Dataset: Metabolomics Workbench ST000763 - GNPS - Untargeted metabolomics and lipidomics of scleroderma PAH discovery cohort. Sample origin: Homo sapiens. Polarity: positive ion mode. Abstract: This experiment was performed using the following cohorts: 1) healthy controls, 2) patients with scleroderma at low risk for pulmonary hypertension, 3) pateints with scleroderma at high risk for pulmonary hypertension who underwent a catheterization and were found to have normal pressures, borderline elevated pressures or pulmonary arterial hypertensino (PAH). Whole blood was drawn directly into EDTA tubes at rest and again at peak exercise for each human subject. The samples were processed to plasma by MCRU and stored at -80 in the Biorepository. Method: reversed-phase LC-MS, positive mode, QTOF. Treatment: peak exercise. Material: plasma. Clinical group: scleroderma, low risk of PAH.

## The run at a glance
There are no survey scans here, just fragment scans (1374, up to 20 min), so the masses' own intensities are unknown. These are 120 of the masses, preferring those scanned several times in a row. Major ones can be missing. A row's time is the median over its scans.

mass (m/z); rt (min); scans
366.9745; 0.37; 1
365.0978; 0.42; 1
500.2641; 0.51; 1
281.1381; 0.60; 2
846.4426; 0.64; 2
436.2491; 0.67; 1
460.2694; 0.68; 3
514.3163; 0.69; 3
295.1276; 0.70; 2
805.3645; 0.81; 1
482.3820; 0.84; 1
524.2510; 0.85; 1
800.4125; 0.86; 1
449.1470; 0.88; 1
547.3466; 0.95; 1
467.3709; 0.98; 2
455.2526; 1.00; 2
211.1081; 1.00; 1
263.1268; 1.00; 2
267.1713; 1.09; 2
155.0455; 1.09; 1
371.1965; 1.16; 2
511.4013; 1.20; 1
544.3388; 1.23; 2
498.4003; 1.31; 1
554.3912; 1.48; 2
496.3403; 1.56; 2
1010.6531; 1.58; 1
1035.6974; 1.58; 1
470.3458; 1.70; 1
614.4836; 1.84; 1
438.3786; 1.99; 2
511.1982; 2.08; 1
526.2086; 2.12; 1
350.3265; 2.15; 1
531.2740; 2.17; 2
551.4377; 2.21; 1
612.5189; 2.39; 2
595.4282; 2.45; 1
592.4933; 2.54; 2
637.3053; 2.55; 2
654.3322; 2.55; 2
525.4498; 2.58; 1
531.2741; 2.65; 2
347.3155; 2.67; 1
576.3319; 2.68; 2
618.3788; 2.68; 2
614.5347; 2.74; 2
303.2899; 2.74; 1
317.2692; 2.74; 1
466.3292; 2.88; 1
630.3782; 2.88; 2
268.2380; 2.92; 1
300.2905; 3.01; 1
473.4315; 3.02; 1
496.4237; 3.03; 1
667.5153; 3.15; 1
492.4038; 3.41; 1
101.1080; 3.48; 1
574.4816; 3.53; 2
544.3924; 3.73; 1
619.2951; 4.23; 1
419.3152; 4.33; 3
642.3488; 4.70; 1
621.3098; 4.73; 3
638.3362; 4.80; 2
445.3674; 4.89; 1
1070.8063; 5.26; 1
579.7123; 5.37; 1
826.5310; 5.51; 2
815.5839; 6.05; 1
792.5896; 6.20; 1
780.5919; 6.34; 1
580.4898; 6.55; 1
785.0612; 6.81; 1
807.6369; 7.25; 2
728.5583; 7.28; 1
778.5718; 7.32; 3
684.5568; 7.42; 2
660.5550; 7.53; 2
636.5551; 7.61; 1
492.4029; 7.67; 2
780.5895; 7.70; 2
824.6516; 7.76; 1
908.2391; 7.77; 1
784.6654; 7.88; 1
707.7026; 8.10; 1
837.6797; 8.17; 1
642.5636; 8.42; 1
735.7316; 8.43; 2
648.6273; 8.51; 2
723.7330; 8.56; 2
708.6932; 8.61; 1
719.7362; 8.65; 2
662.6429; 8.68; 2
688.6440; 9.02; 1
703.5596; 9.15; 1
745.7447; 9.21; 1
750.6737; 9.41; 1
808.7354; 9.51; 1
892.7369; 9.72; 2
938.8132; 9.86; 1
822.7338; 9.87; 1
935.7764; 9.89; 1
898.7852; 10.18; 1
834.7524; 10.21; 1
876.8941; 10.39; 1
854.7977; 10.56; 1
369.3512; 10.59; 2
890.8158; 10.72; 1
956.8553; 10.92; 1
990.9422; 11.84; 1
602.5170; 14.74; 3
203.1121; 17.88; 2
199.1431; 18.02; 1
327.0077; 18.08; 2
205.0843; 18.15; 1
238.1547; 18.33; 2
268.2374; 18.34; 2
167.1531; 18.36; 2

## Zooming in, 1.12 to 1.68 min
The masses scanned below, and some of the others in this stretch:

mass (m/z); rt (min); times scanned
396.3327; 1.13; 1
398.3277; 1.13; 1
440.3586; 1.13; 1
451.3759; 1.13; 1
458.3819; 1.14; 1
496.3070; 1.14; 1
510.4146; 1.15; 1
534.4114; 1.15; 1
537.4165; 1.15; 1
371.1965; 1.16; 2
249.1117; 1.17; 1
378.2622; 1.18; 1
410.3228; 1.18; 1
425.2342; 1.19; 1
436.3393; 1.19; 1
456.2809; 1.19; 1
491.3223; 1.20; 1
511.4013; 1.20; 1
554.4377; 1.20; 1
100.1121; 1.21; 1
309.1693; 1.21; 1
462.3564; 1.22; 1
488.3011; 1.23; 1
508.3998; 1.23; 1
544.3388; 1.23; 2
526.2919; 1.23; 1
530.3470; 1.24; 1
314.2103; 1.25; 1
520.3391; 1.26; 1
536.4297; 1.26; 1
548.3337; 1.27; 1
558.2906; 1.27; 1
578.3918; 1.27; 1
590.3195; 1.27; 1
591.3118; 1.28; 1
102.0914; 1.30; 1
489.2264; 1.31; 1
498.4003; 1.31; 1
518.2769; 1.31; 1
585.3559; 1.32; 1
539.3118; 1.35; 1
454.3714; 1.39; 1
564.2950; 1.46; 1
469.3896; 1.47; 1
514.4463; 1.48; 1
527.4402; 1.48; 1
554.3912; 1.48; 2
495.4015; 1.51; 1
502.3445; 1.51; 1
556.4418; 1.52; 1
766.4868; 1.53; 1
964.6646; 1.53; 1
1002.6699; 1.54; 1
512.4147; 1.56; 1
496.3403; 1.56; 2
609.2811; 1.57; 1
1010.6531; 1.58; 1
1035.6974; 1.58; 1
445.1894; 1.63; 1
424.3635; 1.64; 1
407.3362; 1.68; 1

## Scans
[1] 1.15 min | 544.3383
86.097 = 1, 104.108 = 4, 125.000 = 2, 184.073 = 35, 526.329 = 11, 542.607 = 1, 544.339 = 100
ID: Fragments are those of a lysophosphatidylcholine. Mass fits LPC 20:4, C28H50NO7P, as [M+H]+.
Peaks:
- 544.339 precursor
- 526.329 C28H49NO6P+ loss of H2O
- 184.073 C5H15NO4P+
- 125.000 C2H6O4P+
- 104.108 C5H14NO+

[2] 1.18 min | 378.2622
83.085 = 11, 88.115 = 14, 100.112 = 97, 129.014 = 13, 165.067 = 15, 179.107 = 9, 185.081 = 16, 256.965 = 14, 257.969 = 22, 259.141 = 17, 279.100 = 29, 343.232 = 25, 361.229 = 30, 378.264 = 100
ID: Ion formula probably C22H36NO4+. A better scan would help confirm this.

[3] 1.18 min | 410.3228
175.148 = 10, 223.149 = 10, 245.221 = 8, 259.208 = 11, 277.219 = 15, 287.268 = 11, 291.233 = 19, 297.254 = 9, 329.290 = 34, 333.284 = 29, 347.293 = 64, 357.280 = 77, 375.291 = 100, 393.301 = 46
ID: Ion formula probably C24H44NO4+.
Peaks:
- 393.301 C24H41O4+ loss of NH3
- 375.291 C24H39O3+ loss of H2O + NH3
- 357.280 C24H37O2+ loss of 2 H2O + NH3
- 347.293 C23H39O2+ loss of CH5NO2
- 291.233 C19H31O2+
- 223.149 C17H19+
- 175.148 C13H19+

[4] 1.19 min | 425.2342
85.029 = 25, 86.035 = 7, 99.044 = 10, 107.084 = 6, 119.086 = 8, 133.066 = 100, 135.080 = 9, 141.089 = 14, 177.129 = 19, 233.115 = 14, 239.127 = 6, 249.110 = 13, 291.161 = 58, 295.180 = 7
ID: Low-mass fragments fit 119.086 C9H11+, 85.029 C4H5O2+.

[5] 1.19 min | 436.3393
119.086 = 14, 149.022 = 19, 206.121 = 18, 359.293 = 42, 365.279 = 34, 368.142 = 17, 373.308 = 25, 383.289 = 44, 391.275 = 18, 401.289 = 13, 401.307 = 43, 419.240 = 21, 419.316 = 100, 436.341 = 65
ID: Ion formula probably C26H46NO4+.
Peaks:
- 436.341 precursor
- 419.316 C26H43O4+ loss of NH3
- 401.307 C26H41O3+ loss of H2O + NH3
- 373.308 C25H41O2+ loss of CH5NO2
- 359.293 C24H39O2+ loss of C2H7NO2
- 149.022 C8H5O3+
- 119.086 C9H11+

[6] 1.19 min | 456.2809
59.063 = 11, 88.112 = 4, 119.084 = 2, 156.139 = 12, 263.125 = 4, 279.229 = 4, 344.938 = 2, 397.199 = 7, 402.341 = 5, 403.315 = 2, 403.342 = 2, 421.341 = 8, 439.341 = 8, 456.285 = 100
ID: Low-mass fragments fit 88.112 C5H14N+.

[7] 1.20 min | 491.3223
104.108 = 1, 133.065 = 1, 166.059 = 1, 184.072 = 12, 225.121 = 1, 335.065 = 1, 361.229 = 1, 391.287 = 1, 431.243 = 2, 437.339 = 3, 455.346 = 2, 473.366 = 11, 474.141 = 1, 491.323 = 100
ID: Losses from the precursor: HCl to 455.346. Low-mass fragments fit 104.108 C5H14NO+.

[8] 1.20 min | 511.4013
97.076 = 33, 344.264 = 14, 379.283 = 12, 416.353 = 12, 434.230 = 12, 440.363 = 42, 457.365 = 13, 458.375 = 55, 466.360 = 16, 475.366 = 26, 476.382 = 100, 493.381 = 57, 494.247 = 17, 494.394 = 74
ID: Low-mass fragments fit 97.076 C5H9N2+.

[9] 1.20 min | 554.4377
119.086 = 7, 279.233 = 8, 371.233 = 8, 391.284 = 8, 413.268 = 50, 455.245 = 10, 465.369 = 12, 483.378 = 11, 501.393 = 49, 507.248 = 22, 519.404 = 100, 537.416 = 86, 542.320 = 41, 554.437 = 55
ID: Losses from the precursor: H2O + NH3 to 519.404. Low-mass fragments fit 119.086 C9H11+.

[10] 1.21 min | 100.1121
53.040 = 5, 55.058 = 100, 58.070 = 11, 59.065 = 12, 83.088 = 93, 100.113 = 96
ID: The ion is C6H14N+. A better scan would help confirm this.

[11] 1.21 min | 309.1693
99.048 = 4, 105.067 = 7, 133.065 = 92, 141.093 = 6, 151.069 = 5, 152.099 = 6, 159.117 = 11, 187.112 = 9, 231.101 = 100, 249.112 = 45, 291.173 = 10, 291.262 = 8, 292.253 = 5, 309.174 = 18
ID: Ion C17H25O5+, likely [M+H]+ of C17H24O5; structure open.
Peaks:
- 249.112 C14H17O4+ loss of C3H8O
- 231.101 C14H15O3+
- 187.112 C13H15O+
- 159.117 C12H15+
- 133.065 C9H9O+

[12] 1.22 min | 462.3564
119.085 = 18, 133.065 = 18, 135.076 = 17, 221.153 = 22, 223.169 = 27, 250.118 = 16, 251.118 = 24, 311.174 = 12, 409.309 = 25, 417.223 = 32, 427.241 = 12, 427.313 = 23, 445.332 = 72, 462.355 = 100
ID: Ion formula probably C28H48NO4+. A better scan would help confirm this.

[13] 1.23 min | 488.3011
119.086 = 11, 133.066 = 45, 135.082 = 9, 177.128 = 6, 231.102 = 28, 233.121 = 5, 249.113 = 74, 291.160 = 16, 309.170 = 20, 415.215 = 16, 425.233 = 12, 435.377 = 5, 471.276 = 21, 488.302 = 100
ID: Ion formula probably C28H42NO6+.
Peaks:
- 488.302 precursor
- 471.276 C28H39O6+ loss of NH3
- 425.233 C26H33O5+
- 309.170 C17H25O5+
- 291.160 C17H23O4+
- 249.113 C14H17O4+
- 231.102 C14H15O3+
- 177.128 C12H17O+
- 133.066 C9H9O+
- 119.086 C9H11+

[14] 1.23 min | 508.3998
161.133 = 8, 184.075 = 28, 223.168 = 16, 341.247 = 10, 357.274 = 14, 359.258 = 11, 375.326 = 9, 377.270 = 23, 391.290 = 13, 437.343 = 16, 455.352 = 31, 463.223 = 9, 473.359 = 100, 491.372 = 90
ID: The ion is C30H54NO5+.
Peaks:
- 491.372 C30H51O5+ loss of NH3
- 455.352 C30H47O3+ loss of 2 H2O + NH3
- 437.343 C30H45O2+
- 377.270 C23H37O4+
- 375.326 C25H43O2+
- 223.168 C14H23O2+
- 184.075 C12H10NO+
- 161.133 C12H17+

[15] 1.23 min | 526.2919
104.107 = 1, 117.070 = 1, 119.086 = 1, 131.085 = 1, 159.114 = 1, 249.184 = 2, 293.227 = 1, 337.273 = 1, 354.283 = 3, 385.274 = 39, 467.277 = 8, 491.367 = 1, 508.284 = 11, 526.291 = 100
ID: Lipid: LPE 22:6 (C27H44NO7P, [M+H]+). The chain is known only by its carbons and double bonds.
Peaks:
- 526.291 precursor
- 508.284 C27H43NO6P+ loss of H2O
- 467.277 C25H42NO5P+•
- 385.274 C25H37O3+
- 249.184 C16H25O2+

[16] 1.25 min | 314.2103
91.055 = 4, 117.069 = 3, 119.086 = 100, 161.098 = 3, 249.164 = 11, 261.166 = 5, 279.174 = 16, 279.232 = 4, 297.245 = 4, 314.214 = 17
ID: Ion C20H28NO2+, likely [M+NH4]+ of C20H24O2; structure open.
Peaks:
- 314.214 precursor
- 279.174 C20H23O+ loss of H2O + NH3
- 249.164 C19H21+
- 119.086 C9H11+
- 91.055 C7H7+

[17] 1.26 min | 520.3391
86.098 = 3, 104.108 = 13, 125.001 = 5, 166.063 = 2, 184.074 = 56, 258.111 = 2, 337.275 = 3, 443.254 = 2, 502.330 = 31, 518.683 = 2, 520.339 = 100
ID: [M+H]+ of LPC 18:2, C26H50NO7P (rule-based lipid annotation).
Peaks:
- 520.339 precursor
- 502.330 C26H49NO6P+ loss of H2O
- 337.275 C21H37O3+
- 184.074 C5H15NO4P+
- 125.001 C2H6O4P+

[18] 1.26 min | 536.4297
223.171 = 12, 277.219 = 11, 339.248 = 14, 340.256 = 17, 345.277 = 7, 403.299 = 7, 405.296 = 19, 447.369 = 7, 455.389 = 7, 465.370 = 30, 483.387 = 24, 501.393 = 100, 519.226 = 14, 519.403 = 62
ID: Ion C32H58NO5+, likely [M+NH4]+ of C32H54O5; structure open.
Peaks:
- 519.403 C32H55O5+ loss of NH3
- 501.393 C32H53O4+ loss of H2O + NH3
- 483.387 C32H51O3+ loss of 2 H2O + NH3
- 465.370 C32H49O2+
- 455.389 C31H51O2+
- 345.277 C23H37O2+
- 223.171 C14H23O2+

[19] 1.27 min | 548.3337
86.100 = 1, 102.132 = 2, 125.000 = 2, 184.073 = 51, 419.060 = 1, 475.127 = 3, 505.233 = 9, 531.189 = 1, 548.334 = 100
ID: Ion C27H51NO8P+, likely [M+H]+ of C27H50NO8P; structure open.
Peaks:
- 548.334 precursor
- 184.073 C5H15NO4P+

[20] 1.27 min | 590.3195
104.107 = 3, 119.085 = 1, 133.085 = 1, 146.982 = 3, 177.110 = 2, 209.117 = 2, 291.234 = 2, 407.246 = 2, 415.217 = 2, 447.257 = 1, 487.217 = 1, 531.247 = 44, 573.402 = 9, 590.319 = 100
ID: Probably LPC 22:6, C30H50NO7P, as [M+Na]+.
Peaks:
- 590.319 precursor
- 531.247 C27H41NaO7P+ loss of C3H9N
- 146.982 C2H5NaO4P+
- 104.107 C5H14NO+

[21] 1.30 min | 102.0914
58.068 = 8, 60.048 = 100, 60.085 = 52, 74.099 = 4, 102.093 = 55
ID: Ion formula probably C5H12NO+.

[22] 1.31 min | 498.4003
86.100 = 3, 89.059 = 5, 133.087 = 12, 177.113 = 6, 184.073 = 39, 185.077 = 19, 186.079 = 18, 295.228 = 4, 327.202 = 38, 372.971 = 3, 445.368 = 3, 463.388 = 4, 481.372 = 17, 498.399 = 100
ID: Losses from the precursor: NH3 to 481.372. Low-mass fragments fit 133.087 C6H13O3+. Commonly read as 133.087 (polyethylene glycol unit), though other structures fit.

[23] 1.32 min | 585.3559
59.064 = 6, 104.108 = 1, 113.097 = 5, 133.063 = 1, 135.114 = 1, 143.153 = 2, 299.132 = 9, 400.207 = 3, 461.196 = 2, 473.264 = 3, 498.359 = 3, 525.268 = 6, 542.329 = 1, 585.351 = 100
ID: Low-mass fragments fit 143.153 C8H19N2+, 113.097 C7H13O+, 104.108 C5H14NO+.

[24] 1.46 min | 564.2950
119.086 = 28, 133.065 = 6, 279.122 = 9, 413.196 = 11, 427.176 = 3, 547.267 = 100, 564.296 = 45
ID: Ion formula probably C33H42NO7+.
Peaks:
- 564.296 precursor
- 547.267 C33H39O7+ loss of NH3
- 413.196 C24H29O6+
- 279.122 C15H19O5+
- 133.065 C9H9O+
- 119.086 C9H11+

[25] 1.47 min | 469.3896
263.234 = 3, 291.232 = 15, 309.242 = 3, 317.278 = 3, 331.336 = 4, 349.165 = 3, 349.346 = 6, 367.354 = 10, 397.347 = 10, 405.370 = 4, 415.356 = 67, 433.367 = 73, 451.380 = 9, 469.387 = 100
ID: Ion C28H53O5+, likely [M+H]+ of C28H52O5; structure open.
Peaks:
- 469.387 precursor
- 451.380 C28H51O4+ loss of H2O
- 433.367 C28H49O3+ loss of 2 H2O
- 415.356 C28H47O2+ loss of 3 H2O
- 397.347 C28H45O+
- 349.346 C24H45O+
- 331.336 C24H43+
- 309.242 C19H33O3+

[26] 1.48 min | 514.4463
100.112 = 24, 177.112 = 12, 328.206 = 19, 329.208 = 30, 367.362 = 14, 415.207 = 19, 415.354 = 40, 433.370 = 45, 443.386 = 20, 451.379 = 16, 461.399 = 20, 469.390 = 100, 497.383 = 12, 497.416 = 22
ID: Ion formula probably C30H60NO5+.
Peaks:
- 469.390 C28H53O5+ loss of C2H7N
- 461.399 C30H53O3+ loss of 2 H2O + NH3
- 451.379 C28H51O4+
- 443.386 C30H51O2+
- 433.370 C28H49O3+
- 415.354 C28H47O2+

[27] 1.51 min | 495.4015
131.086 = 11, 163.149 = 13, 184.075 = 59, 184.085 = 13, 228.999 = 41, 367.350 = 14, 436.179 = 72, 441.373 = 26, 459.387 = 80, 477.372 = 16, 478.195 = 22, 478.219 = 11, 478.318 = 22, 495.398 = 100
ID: Low-mass fragments fit 163.149 C12H19+, 131.086 C10H11+.

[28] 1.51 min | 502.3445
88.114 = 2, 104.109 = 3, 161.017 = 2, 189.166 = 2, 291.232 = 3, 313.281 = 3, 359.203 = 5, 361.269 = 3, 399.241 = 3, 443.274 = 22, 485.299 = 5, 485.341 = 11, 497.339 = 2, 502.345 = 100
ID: Losses from the precursor: C3H9N to 443.274.

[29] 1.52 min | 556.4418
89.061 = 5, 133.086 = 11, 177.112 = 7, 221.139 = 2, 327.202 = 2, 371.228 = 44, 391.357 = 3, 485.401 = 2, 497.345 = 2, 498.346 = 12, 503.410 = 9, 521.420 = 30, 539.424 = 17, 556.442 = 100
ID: [M+NH4]+ of C28H58O9; a weak lead is Octaethylene glycol monododecyl ether, CCCCCCCCCCCCOCCOCCOCCOCCOCCOCCOCCOCCO or something close to it.

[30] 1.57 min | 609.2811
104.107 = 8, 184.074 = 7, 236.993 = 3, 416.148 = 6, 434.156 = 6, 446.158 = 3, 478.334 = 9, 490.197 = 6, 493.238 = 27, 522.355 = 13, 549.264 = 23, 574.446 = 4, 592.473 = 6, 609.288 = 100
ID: Losses from the precursor: C2H4O2 to 549.264. Low-mass fragments fit 104.107 C5H14NO+. Commonly read as 104.107 (choline), though other structures fit.

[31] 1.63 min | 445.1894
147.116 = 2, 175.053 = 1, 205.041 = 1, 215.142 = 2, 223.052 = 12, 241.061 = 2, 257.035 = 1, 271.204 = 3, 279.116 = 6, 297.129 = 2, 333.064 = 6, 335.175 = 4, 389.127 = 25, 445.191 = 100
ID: Candidate ion formulas, none certain: C22H29N4O4S+ 0.16. Losses from the precursor: C4H8 to 389.127.

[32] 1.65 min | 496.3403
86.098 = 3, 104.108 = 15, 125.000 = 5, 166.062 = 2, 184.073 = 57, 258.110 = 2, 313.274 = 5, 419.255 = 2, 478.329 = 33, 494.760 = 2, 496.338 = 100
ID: Lipid: LPC 16:0 (C24H50NO7P, [M+H]+).
Peaks:
- 496.338 precursor
- 478.329 C24H49NO6P+ loss of H2O
- 419.255 C21H40O6P+
- 313.274 C19H37O3+
- 184.073 C5H15NO4P+
- 125.000 C2H6O4P+
- 104.108 C5H14NO+

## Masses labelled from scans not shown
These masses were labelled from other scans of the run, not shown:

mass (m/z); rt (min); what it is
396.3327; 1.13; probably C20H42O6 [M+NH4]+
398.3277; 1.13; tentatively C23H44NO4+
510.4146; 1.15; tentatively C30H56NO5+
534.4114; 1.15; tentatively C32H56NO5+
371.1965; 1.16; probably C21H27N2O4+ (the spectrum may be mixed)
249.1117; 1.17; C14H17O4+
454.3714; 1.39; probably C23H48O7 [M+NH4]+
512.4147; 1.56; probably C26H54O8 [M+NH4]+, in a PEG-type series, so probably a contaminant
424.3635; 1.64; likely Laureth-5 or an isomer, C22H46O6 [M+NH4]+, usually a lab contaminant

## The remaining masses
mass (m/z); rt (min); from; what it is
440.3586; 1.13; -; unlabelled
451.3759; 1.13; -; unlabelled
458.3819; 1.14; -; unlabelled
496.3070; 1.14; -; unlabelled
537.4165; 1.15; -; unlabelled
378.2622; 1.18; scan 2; tentatively C22H36NO4+
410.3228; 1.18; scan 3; tentatively C24H44NO4+
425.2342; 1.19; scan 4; unlabelled
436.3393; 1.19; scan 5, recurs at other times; tentatively C26H46NO4+ (perhaps background, or a peak's tail)
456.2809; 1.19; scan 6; unlabelled
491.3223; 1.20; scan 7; unlabelled
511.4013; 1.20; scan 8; unlabelled
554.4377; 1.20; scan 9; unlabelled
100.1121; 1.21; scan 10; probably C6H14N+
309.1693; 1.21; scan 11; probably C17H24O5 [M+H]+
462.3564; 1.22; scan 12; tentatively C28H48NO4+
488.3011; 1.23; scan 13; tentatively C28H42NO6+
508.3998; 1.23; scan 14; C30H54NO5+
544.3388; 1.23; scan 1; LPC 20:4, C28H50NO7P [M+H]+
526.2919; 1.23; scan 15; LPE 22:6, C27H44NO7P [M+H]+
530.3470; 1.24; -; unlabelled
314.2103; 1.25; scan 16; probably C20H24O2 [M+NH4]+
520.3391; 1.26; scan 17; LPC 18:2, C26H50NO7P [M+H]+
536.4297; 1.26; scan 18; probably C32H54O5 [M+NH4]+
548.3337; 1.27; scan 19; probably C27H50NO8P [M+H]+
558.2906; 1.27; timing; probably [M+K]+ of the molecule that gives 520.3391 (LPC 18:2)
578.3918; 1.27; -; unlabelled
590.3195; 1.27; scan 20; likely LPC 22:6, C30H50NO7P [M+Na]+
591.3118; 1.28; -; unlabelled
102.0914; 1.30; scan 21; tentatively C5H12NO+
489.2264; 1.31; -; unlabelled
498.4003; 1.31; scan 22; unlabelled
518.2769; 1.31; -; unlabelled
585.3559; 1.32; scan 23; unlabelled
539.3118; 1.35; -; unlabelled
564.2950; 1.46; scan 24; tentatively C33H42NO7+
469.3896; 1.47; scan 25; probably C28H52O5 [M+H]+
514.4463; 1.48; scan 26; tentatively C30H60NO5+
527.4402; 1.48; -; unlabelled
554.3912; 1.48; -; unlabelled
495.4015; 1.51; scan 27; unlabelled
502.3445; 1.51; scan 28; unlabelled
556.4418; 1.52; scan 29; tentatively Octaethylene glycol monododecyl ether or an isomer, C28H58O9 [M+NH4]+, usually a lab contaminant
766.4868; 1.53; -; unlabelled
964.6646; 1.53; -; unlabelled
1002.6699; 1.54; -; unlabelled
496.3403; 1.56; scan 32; LPC 16:0, C24H50NO7P [M+H]+
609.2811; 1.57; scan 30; unlabelled
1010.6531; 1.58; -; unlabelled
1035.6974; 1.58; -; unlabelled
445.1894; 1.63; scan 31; unlabelled
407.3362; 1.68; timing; probably [M+H]+ of the molecule that gives 424.3635 (likely Laureth-5 or an isomer), usually a lab contaminant

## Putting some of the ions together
- At 1.26 min, 2 masses probably come from one molecule, LPC 18:2 (C26H50NO7P): 520.3391 [M+H]+ and 558.2906 [M+K]+.
- At 1.64 min, 2 masses probably come from one molecule, likely Laureth-5 or an isomer (C22H46O6), usually a lab contaminant: 424.3635 [M+NH4]+ and 407.3362 [M+H]+.